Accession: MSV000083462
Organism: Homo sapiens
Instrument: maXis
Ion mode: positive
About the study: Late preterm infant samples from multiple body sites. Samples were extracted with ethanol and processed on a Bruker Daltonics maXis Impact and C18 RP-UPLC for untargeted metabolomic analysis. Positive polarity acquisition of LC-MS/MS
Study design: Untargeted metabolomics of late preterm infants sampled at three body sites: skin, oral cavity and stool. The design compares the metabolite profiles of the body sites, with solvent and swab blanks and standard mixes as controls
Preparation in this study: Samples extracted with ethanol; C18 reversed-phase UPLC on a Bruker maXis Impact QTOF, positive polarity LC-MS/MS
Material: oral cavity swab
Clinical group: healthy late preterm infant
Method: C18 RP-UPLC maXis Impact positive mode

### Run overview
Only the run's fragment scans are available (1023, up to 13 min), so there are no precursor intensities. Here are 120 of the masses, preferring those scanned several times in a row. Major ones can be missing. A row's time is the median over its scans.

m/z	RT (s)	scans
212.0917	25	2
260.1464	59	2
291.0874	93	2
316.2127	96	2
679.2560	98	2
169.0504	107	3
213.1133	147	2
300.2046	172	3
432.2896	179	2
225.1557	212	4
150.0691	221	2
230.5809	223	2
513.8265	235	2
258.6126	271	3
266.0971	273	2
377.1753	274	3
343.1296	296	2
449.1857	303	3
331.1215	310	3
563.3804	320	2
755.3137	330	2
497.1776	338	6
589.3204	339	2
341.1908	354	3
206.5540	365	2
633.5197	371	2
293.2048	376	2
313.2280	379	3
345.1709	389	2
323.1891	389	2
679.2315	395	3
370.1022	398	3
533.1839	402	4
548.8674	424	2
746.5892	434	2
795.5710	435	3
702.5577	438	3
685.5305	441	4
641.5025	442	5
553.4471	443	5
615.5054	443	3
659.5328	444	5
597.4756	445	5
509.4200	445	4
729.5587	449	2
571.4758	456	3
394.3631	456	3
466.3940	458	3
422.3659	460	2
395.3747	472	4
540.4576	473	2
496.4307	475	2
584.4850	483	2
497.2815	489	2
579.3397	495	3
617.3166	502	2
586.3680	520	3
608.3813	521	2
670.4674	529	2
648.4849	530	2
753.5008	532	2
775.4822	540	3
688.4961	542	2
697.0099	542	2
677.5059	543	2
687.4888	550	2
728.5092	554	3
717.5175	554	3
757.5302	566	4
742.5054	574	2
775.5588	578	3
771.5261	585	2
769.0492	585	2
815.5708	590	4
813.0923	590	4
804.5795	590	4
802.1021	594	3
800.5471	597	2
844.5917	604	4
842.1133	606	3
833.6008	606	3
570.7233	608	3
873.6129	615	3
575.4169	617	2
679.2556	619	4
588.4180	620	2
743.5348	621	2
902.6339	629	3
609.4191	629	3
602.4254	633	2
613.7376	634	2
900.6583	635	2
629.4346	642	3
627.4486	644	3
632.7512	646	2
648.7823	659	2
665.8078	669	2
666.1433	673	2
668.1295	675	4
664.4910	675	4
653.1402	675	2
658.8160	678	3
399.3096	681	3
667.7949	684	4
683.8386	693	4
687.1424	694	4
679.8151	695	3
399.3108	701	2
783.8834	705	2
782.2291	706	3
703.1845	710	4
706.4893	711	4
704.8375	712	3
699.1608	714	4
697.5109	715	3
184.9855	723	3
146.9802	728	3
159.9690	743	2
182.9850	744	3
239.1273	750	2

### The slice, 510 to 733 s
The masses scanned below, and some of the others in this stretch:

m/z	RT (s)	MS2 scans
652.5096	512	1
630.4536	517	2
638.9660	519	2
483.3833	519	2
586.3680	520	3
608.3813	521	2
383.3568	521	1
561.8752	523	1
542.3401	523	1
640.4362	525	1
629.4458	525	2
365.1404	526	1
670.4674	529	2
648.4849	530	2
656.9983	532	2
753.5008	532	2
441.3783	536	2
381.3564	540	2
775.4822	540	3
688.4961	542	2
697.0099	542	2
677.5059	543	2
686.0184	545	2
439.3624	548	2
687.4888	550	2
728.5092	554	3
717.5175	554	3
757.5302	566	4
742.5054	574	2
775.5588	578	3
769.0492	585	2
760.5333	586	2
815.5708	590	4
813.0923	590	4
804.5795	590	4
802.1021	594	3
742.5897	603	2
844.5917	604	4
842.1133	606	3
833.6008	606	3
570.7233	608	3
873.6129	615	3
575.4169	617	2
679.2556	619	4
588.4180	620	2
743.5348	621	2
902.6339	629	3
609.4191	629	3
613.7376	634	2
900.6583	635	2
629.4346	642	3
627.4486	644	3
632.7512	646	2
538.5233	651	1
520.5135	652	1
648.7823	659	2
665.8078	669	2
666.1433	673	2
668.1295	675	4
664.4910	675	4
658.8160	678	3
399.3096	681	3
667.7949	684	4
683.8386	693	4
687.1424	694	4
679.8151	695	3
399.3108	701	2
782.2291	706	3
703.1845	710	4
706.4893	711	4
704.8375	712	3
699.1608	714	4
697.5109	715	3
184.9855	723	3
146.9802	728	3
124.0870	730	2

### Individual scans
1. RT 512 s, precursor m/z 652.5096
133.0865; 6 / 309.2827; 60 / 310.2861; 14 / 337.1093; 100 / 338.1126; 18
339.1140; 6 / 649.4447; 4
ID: Ion formula C34H70NO10+; adduct and structure open.

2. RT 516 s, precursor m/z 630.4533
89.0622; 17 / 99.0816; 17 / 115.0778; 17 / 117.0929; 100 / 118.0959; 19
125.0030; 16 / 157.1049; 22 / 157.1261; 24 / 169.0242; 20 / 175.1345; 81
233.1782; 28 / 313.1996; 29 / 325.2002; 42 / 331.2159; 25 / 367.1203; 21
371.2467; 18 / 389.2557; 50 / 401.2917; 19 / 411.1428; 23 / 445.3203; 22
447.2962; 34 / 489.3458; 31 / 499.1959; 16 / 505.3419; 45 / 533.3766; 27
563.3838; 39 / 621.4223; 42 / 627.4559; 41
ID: Tentative composition C32H65NNaO9+. This ion alone may not settle the call. Confidence 0.88.
Assigned peaks:
m/z 99.0816 C6H11O+
m/z 117.0929 C6H13O2+
m/z 175.1345 C9H19O3+
m/z 445.3203 C24H45O7+
m/z 505.3419 C26H49O9+

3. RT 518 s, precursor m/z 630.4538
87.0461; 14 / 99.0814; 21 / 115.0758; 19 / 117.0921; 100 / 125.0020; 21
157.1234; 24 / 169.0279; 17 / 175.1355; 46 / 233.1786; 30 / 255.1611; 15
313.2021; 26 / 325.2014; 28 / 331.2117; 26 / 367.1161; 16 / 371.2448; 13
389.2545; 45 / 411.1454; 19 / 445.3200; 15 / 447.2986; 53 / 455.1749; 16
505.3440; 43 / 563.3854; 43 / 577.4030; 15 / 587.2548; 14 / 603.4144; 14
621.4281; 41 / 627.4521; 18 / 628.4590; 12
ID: Tentative composition C32H65NNaO9+. This ion alone may not settle the call. Confidence 0.90.
Assigned peaks:
m/z 87.0461 C4H7O2+
m/z 99.0814 C6H11O+
m/z 115.0758 C6H11O2+
m/z 117.0921 C6H13O2+
m/z 157.1234 C9H17O2+
m/z 255.1611 C14H23O4+
m/z 371.2448 C18H36NaO6+
m/z 445.3200 C24H45O7+
m/z 505.3440 C26H49O9+

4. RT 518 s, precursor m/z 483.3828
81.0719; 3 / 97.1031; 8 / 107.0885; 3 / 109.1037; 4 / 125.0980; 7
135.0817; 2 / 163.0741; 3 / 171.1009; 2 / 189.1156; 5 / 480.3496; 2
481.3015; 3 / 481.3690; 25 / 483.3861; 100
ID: Tentative composition C30H52NaO3+. A better scan would help confirm this.

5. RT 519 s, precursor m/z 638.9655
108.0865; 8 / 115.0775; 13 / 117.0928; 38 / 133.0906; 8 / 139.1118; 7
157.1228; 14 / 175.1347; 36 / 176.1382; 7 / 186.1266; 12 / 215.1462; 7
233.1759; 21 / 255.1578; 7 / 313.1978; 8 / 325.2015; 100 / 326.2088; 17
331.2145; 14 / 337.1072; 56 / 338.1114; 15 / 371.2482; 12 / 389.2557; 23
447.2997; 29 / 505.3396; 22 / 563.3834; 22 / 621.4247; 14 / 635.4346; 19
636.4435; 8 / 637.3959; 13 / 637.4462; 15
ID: Small ions: 117.0928 C6H13O2+, 115.0775 C6H11O2+.

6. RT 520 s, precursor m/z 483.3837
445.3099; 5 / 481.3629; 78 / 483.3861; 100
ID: Ion formula C30H52NaO3+; adduct and structure open. A better scan would help confirm this.

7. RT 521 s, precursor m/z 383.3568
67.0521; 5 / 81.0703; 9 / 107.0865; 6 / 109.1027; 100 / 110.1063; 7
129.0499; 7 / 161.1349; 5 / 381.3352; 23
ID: Ion C24H47O3+, likely [M+H]+ of C24H46O3; structure open. Confidence 0.81.
Assigned peaks:
m/z 81.0703 C6H9+
m/z 107.0865 C8H11+
m/z 109.1027 C8H13+

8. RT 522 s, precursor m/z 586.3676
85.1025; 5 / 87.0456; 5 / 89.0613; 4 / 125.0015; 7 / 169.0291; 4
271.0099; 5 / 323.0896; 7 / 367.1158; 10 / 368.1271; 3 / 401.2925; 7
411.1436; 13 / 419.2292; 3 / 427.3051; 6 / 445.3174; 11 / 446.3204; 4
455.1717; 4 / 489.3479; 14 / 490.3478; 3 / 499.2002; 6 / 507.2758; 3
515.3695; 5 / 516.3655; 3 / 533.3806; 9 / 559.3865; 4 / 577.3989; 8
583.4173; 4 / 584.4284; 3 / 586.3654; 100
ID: Small ions: 89.0613 C4H9O2+, 87.0456 C4H7O2+, 85.1025 C6H13+. Often a marker: 89.0613 (polyethylene glycol unit); isomers are possible.

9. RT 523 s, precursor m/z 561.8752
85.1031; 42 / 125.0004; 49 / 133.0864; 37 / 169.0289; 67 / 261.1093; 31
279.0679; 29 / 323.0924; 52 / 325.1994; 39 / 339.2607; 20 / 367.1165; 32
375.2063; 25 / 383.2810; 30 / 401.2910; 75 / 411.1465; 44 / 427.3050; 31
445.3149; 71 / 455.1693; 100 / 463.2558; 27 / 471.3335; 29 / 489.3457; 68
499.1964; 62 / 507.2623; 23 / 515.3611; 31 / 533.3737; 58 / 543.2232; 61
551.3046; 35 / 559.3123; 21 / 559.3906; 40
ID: Small ions: 85.1031 C6H13+.

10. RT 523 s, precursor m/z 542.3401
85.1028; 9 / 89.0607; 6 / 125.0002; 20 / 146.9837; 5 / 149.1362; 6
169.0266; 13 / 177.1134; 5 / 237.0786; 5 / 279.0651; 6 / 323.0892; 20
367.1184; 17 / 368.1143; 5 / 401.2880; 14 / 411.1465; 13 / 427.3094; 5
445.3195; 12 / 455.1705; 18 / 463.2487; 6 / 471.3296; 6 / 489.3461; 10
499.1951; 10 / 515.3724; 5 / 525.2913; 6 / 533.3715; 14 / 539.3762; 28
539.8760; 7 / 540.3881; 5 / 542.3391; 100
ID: Small ions: 89.0607 C4H9O2+, 85.1028 C6H13+. Often a marker: 89.0607 (polyethylene glycol unit); isomers are possible.

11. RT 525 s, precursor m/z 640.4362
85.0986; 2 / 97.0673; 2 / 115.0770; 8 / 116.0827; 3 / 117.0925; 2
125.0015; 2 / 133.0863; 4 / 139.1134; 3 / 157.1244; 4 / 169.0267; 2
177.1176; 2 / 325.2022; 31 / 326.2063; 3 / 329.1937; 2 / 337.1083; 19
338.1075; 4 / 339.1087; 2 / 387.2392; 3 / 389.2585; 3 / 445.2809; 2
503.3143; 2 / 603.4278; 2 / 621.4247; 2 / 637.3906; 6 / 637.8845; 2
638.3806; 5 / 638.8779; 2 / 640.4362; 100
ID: Small ions: 157.1244 C9H17O2+. Candidate ion formulas, none certain: C35H63NO7P+, score 0.17; C42H58NO4+, score 0.10.

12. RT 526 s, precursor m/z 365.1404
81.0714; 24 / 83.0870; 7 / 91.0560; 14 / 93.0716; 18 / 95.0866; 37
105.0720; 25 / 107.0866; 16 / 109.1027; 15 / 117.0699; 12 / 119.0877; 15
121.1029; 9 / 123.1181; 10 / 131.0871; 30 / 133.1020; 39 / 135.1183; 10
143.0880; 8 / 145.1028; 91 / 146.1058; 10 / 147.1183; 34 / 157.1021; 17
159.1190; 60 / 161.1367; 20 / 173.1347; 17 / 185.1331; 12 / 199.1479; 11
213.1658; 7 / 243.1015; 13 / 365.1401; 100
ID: Tentative composition C22H21O5+. Confidence 0.64.
Assigned peaks:
m/z 81.0714 C6H9+
m/z 83.0870 C6H11+
m/z 91.0560 C7H7+
m/z 93.0716 C7H9+
m/z 95.0866 C7H11+
m/z 105.0720 C8H9+
m/z 107.0866 C8H11+
m/z 109.1027 C8H13+
m/z 117.0699 C9H9+
m/z 121.1029 C9H13+
m/z 131.0871 C10H11+
m/z 133.1020 C10H13+
m/z 135.1183 C10H15+
m/z 145.1028 C11H13+
m/z 147.1183 C11H15+
m/z 157.1021 C12H13+
m/z 159.1190 C12H15+
m/z 185.1331 C14H17+
m/z 243.1015 C15H15O3+
m/z 365.1401 C22H21O5+ precursor

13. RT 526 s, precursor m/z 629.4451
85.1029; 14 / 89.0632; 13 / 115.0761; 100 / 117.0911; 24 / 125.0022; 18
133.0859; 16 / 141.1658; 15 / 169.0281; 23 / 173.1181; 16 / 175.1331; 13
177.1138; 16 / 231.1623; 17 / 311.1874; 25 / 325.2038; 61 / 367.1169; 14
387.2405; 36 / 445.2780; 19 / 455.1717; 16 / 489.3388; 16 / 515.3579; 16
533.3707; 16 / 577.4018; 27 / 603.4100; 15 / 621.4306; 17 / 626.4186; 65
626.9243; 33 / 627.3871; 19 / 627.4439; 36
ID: Small ions: 141.1658 C10H21+, 85.1029 C6H13+.

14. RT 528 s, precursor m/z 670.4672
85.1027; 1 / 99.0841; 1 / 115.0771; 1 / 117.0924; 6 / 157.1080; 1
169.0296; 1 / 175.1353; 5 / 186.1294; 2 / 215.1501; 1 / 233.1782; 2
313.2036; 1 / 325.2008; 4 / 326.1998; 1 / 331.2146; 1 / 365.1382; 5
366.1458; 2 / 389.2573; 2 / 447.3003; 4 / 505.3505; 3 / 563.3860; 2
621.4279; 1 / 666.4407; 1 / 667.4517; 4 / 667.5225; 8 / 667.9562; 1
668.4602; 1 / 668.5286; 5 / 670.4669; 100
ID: Small ions: 115.0771 C6H11O2+, 85.1027 C6H13+.

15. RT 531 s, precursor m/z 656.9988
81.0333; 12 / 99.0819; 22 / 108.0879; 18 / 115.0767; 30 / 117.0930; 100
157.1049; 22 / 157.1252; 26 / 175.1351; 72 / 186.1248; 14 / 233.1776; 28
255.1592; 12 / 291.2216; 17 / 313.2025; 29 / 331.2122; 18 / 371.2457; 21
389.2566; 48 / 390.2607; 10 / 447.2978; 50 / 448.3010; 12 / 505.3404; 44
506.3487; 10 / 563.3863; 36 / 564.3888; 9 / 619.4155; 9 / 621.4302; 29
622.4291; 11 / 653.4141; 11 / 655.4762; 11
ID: Small ions: 117.0930 C6H13O2+.

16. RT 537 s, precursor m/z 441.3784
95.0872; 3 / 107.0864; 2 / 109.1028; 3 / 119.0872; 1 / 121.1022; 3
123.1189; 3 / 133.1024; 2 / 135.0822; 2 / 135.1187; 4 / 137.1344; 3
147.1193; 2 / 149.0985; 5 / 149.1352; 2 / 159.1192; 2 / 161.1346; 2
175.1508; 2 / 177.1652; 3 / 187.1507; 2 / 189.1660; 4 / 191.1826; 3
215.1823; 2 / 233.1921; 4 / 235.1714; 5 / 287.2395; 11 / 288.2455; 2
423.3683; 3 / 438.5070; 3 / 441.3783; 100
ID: [M+H]+ of C30H48O2, probably 11-oxo-alpha-amyrin, CC1CCC2(C)CCC3(C)C(=CC(=O)C4C5(C)CCC(O)C(C)(C)C5CCC43C)C2C1C. Confidence 0.72.
Assigned peaks:
m/z 95.0872 C7H11+
m/z 107.0864 C8H11+
m/z 109.1028 C8H13+
m/z 119.0872 C9H11+
m/z 121.1022 C9H13+
m/z 123.1189 C9H15+
m/z 133.1024 C10H13+
m/z 135.0822 C9H11O+
m/z 135.1187 C10H15+
m/z 137.1344 C10H17+
m/z 161.1346 C12H17+
m/z 177.1652 C13H21+
m/z 187.1507 C14H19+
m/z 189.1660 C14H21+
m/z 215.1823 C16H23+
m/z 233.1921 C16H25O+
m/z 235.1714 C15H23O2+
m/z 287.2395 C20H31O+
m/z 441.3783 C30H49O2+ precursor
Candidates for C30H48O2 [M+H]+, with the chance of each:
11-oxo-alpha-amyrin, CC1CCC2(C)CCC3(C)C(=CC(=O)C4C5(C)CCC(O)C(C)(C)C5CCC43C)C2C1C (0.72)
11-oxo-beta-amyrin, CC1(C)CCC2(C)CCC3(C)C(=CC(=O)C4C5(C)CCC(O)C(C)(C)C5CCC43C)C2C1 (0.16)
something else (0.12)

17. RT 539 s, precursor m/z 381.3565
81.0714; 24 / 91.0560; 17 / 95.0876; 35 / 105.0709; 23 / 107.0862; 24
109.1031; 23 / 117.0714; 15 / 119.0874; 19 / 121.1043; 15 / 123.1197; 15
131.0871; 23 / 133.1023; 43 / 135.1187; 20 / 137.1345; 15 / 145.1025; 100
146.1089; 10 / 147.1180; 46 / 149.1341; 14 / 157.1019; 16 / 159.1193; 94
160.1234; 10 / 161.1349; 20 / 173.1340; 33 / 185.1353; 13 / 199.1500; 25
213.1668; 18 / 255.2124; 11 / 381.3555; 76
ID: Ion C28H45+, likely [M+H-2H2O]+ of C28H48O2; structure open. Confidence 0.72.
Assigned peaks:
m/z 81.0714 C6H9+
m/z 91.0560 C7H7+
m/z 95.0876 C7H11+
m/z 105.0709 C8H9+
m/z 107.0862 C8H11+
m/z 109.1031 C8H13+
m/z 117.0714 C9H9+
m/z 119.0874 C9H11+
m/z 131.0871 C10H11+
m/z 133.1023 C10H13+
m/z 135.1187 C10H15+
m/z 137.1345 C10H17+
m/z 145.1025 C11H13+
m/z 147.1180 C11H15+
m/z 149.1341 C11H17+
m/z 157.1019 C12H13+
m/z 173.1340 C13H17+
m/z 199.1500 C15H19+
m/z 255.2124 C19H27+
m/z 381.3555 C28H45+ precursor

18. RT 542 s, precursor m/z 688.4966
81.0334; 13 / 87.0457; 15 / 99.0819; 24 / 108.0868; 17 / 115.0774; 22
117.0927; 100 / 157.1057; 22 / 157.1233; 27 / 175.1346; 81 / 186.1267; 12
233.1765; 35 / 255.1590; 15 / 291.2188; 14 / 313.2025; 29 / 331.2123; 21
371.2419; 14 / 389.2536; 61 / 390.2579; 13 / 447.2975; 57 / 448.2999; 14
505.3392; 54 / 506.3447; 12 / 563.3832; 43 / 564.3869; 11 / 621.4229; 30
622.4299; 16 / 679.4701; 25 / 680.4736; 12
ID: Tentative composition C37H70NO10+.
Assigned peaks:
m/z 81.0334 C5H5O+
m/z 87.0457 C4H7O2+
m/z 99.0819 C6H11O+
m/z 115.0774 C6H11O2+
m/z 117.0927 C6H13O2+
m/z 157.1233 C9H17O2+
m/z 175.1346 C9H19O3+
m/z 186.1267 C13H16N+
m/z 233.1765 C12H25O4+
m/z 255.1590 C14H23O4+
m/z 291.2188 C15H31O5+
m/z 313.2025 C17H29O5+
m/z 331.2123 C17H31O6+
m/z 389.2536 C20H37O7+
m/z 447.2975 C23H43O8+
m/z 505.3392 C26H49O9+
m/z 563.3832 C29H55O10+
m/z 622.4299 C35H60NO8+

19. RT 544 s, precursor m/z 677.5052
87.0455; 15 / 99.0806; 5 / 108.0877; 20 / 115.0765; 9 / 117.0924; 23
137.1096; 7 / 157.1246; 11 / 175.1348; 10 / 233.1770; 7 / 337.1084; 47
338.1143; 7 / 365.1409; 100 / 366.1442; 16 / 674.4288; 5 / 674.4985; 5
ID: Tentative composition C37H70N2NaO7+. A better scan would help confirm this.

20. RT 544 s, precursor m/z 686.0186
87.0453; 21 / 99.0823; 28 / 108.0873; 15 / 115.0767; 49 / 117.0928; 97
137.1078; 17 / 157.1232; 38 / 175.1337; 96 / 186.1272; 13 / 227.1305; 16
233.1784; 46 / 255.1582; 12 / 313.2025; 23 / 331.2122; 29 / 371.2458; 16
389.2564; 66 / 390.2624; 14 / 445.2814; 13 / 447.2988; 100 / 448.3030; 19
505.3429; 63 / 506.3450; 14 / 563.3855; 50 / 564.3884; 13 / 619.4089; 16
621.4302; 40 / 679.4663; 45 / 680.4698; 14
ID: Small ions: 117.0928 C6H13O2+, 99.0823 C6H11O+, 87.0453 C4H7O2+.

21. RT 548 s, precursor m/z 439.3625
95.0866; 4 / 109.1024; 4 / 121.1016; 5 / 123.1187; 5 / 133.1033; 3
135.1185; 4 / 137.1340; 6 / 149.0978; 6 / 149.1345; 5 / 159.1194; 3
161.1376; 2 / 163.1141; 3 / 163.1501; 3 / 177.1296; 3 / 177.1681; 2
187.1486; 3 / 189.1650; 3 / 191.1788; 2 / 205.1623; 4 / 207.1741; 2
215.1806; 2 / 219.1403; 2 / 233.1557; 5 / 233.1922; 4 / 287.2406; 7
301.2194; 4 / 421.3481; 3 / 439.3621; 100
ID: Ion formula C30H47O2+; adduct and structure open. Confidence 0.98.
Assigned peaks:
m/z 95.0866 C7H11+
m/z 109.1024 C8H13+
m/z 121.1016 C9H13+
m/z 123.1187 C9H15+
m/z 133.1033 C10H13+
m/z 135.1185 C10H15+
m/z 137.1340 C10H17+
m/z 149.0978 C10H13O+
m/z 149.1345 C11H17+
m/z 163.1501 C12H19+
m/z 177.1296 C12H17O+
m/z 187.1486 C14H19+
m/z 189.1650 C14H21+
m/z 191.1788 C14H23+
m/z 207.1741 C14H23O+
m/z 215.1806 C16H23+
m/z 219.1403 C14H19O2+
m/z 233.1557 C15H21O2+
m/z 233.1922 C16H25O+
m/z 287.2406 C20H31O+
m/z 301.2194 C20H29O2+
m/z 421.3481 C30H45O+
m/z 439.3621 C30H47O2+ precursor

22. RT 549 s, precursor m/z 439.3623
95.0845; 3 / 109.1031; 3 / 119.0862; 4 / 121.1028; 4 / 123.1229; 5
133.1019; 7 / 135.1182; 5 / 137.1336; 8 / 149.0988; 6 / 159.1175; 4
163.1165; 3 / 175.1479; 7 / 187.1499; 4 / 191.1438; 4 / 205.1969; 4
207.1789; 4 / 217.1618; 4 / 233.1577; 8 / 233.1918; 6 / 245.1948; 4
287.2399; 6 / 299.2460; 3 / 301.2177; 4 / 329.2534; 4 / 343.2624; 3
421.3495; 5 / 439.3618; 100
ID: Ion C30H47O2+, likely [M+H]+ of C30H46O2; structure open. A better scan would help confirm this. Confidence 0.77.
Assigned peaks:
m/z 95.0845 C7H11+
m/z 109.1031 C8H13+
m/z 119.0862 C9H11+
m/z 121.1028 C9H13+
m/z 133.1019 C10H13+
m/z 135.1182 C10H15+
m/z 137.1336 C10H17+
m/z 159.1175 C12H15+
m/z 175.1479 C13H19+
m/z 187.1499 C14H19+
m/z 191.1438 C13H19O+
m/z 205.1969 C15H25+
m/z 233.1918 C16H25O+
m/z 287.2399 C20H31O+
m/z 301.2177 C20H29O2+
m/z 343.2624 C23H35O2+
m/z 421.3495 C30H45O+
m/z 439.3618 C30H47O2+ precursor

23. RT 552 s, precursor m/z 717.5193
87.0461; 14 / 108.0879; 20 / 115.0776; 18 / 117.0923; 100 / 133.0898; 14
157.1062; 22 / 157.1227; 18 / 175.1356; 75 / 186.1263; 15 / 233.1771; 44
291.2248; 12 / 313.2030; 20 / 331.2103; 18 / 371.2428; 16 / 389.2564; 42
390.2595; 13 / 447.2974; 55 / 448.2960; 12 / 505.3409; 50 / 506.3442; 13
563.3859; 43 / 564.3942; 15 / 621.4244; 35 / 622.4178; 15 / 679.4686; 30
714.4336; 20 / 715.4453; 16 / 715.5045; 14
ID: Small ions: 87.0461 C4H7O2+.

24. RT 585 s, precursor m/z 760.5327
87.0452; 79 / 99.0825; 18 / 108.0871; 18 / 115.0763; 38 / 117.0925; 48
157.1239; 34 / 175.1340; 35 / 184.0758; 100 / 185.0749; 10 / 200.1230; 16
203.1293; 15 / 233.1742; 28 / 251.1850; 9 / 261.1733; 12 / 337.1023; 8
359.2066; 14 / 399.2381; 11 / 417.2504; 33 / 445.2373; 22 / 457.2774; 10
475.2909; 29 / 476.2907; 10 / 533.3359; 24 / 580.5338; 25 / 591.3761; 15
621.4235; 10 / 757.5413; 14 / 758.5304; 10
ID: Lipid: PC O-36:8 (C44H74NO7P, [M+H]+).
Assigned peaks:
m/z 87.0452 C4H7O2+
m/z 99.0825 C6H11O+
m/z 115.0763 C6H11O2+
m/z 117.0925 C6H13O2+
m/z 157.1239 C9H17O2+
m/z 175.1340 C9H19O3+
m/z 203.1293 C10H19O4+
m/z 233.1742 C12H25O4+
m/z 445.2373 C22H38O7P+
m/z 457.2774 C24H42O6P+
m/z 476.2907 C27H43NO4P+
m/z 580.5338 C36H70NO4+
m/z 591.3761 C34H56O6P+
m/z 621.4235 C36H62O6P+

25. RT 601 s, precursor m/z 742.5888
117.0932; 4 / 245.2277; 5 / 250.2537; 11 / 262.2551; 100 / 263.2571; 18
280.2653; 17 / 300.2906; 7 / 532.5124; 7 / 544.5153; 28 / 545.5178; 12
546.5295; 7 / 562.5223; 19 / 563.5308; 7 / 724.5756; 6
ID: Ion C42H80NO9+, likely [M+H]+ of C42H79NO9; structure open. Confidence 0.98. Likely class: Sphingolipids.
Assigned peaks:
m/z 245.2277 C18H29+
m/z 250.2537 C17H32N+
m/z 262.2551 C18H32N+
m/z 280.2653 C18H34NO+
m/z 300.2906 C18H38NO2+
m/z 532.5124 C35H66NO2+
m/z 544.5153 C36H66NO2+
m/z 546.5295 C36H68NO2+
m/z 562.5223 C36H68NO3+
m/z 724.5756 C42H78NO8+

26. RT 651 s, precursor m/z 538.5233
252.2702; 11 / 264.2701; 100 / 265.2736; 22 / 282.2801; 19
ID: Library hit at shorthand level: Cer 18:1;O2/16:0 | C34H67NO3 | [M+H]+. Double-bond positions are not determined.
Assigned peaks:
m/z 252.2702 C17H34N+
m/z 264.2701 C18H34N+
m/z 282.2801 C18H36NO+

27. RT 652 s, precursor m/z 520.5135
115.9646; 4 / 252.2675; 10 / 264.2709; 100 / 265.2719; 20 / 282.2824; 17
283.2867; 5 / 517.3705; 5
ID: Appears at about the same time as scan 26, and together they fit one molecule, C34H67NO3, as [M+H]+ there and [M+H-H2O]+ here. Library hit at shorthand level: Cer 18:1;O2/16:0 | C34H67NO3 | [M+H-H2O]+. Double-bond positions are not determined.
Assigned peaks:
m/z 252.2675 C17H34N+
m/z 264.2709 C18H34N+
m/z 282.2824 C18H36NO+

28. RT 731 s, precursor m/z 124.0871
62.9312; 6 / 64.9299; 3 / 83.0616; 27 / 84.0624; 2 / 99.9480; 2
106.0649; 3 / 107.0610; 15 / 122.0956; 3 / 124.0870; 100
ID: Ion formula C6H10N3+; adduct and structure open. Confidence 1.00.
Assigned peaks:
m/z 83.0616 C4H7N2+
m/z 107.0610 C6H7N2+
m/z 124.0870 C6H10N3+ precursor

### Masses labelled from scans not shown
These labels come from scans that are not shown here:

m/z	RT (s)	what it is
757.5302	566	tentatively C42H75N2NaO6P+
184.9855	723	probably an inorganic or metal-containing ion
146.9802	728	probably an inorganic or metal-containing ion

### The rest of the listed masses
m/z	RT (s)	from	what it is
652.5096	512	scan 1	probably C34H70NO10+
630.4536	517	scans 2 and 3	tentatively C32H65NNaO9+
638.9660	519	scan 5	unassigned
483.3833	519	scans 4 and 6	tentatively C30H52NaO3+
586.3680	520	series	likely a PEG-type polymer or detergent, one of a series 44.026 Da apart in neutral mass
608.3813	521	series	likely a PEG-type polymer or detergent, one of a series 44.026 Da apart in neutral mass
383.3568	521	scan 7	probably C24H46O3 [M+H]+
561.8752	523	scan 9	unassigned
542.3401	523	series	likely a PEG-type polymer or detergent, one of a series 44.026 Da apart in neutral mass
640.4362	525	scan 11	unassigned
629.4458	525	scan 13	unassigned
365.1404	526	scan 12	tentatively C22H21O5+
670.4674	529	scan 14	unassigned
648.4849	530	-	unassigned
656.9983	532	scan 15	unassigned
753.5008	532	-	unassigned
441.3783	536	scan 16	likely 11-oxo-alpha-amyrin, C30H48O2 [M+H]+
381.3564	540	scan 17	probably C28H48O2 [M+H-2H2O]+
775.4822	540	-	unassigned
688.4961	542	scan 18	tentatively C37H70NO10+
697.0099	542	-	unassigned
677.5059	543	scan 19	tentatively C37H70N2NaO7+
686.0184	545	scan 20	unassigned
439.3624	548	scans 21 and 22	probably C30H46O2 [M+H]+
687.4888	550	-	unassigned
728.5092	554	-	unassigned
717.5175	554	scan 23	unassigned
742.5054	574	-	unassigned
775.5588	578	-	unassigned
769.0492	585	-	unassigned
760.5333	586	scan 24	PC O-36:8, C44H74NO7P [M+H]+
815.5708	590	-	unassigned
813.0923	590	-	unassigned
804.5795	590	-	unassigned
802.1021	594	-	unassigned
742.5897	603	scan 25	probably C42H79NO9 [M+H]+
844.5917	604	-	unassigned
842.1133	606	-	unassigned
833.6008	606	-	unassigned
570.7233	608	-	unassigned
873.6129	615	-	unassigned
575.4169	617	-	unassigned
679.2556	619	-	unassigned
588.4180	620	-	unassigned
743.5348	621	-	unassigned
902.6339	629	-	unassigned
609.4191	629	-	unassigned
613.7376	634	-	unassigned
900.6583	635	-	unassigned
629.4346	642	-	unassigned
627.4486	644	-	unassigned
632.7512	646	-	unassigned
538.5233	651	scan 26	putatively Cer 18:1;O2/16:0, C34H67NO3 [M+H]+
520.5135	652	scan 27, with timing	probably [M+H-H2O]+ of the molecule that gives 538.5233 (putatively Cer 18:1;O2/16:0)
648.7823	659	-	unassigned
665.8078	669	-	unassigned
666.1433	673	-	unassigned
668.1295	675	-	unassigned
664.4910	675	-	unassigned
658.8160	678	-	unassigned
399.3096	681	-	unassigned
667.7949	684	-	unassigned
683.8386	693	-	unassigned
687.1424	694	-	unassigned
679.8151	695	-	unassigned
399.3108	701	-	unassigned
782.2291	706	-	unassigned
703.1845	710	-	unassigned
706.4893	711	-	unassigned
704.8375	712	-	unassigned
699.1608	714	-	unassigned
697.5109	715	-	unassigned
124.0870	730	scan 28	C6H10N3+

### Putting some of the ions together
- At 651 s, 2 masses probably come from one molecule, putatively Cer 18:1;O2/16:0 (C34H67NO3): 538.5233 [M+H]+ and 520.5135 [M+H-H2O]+.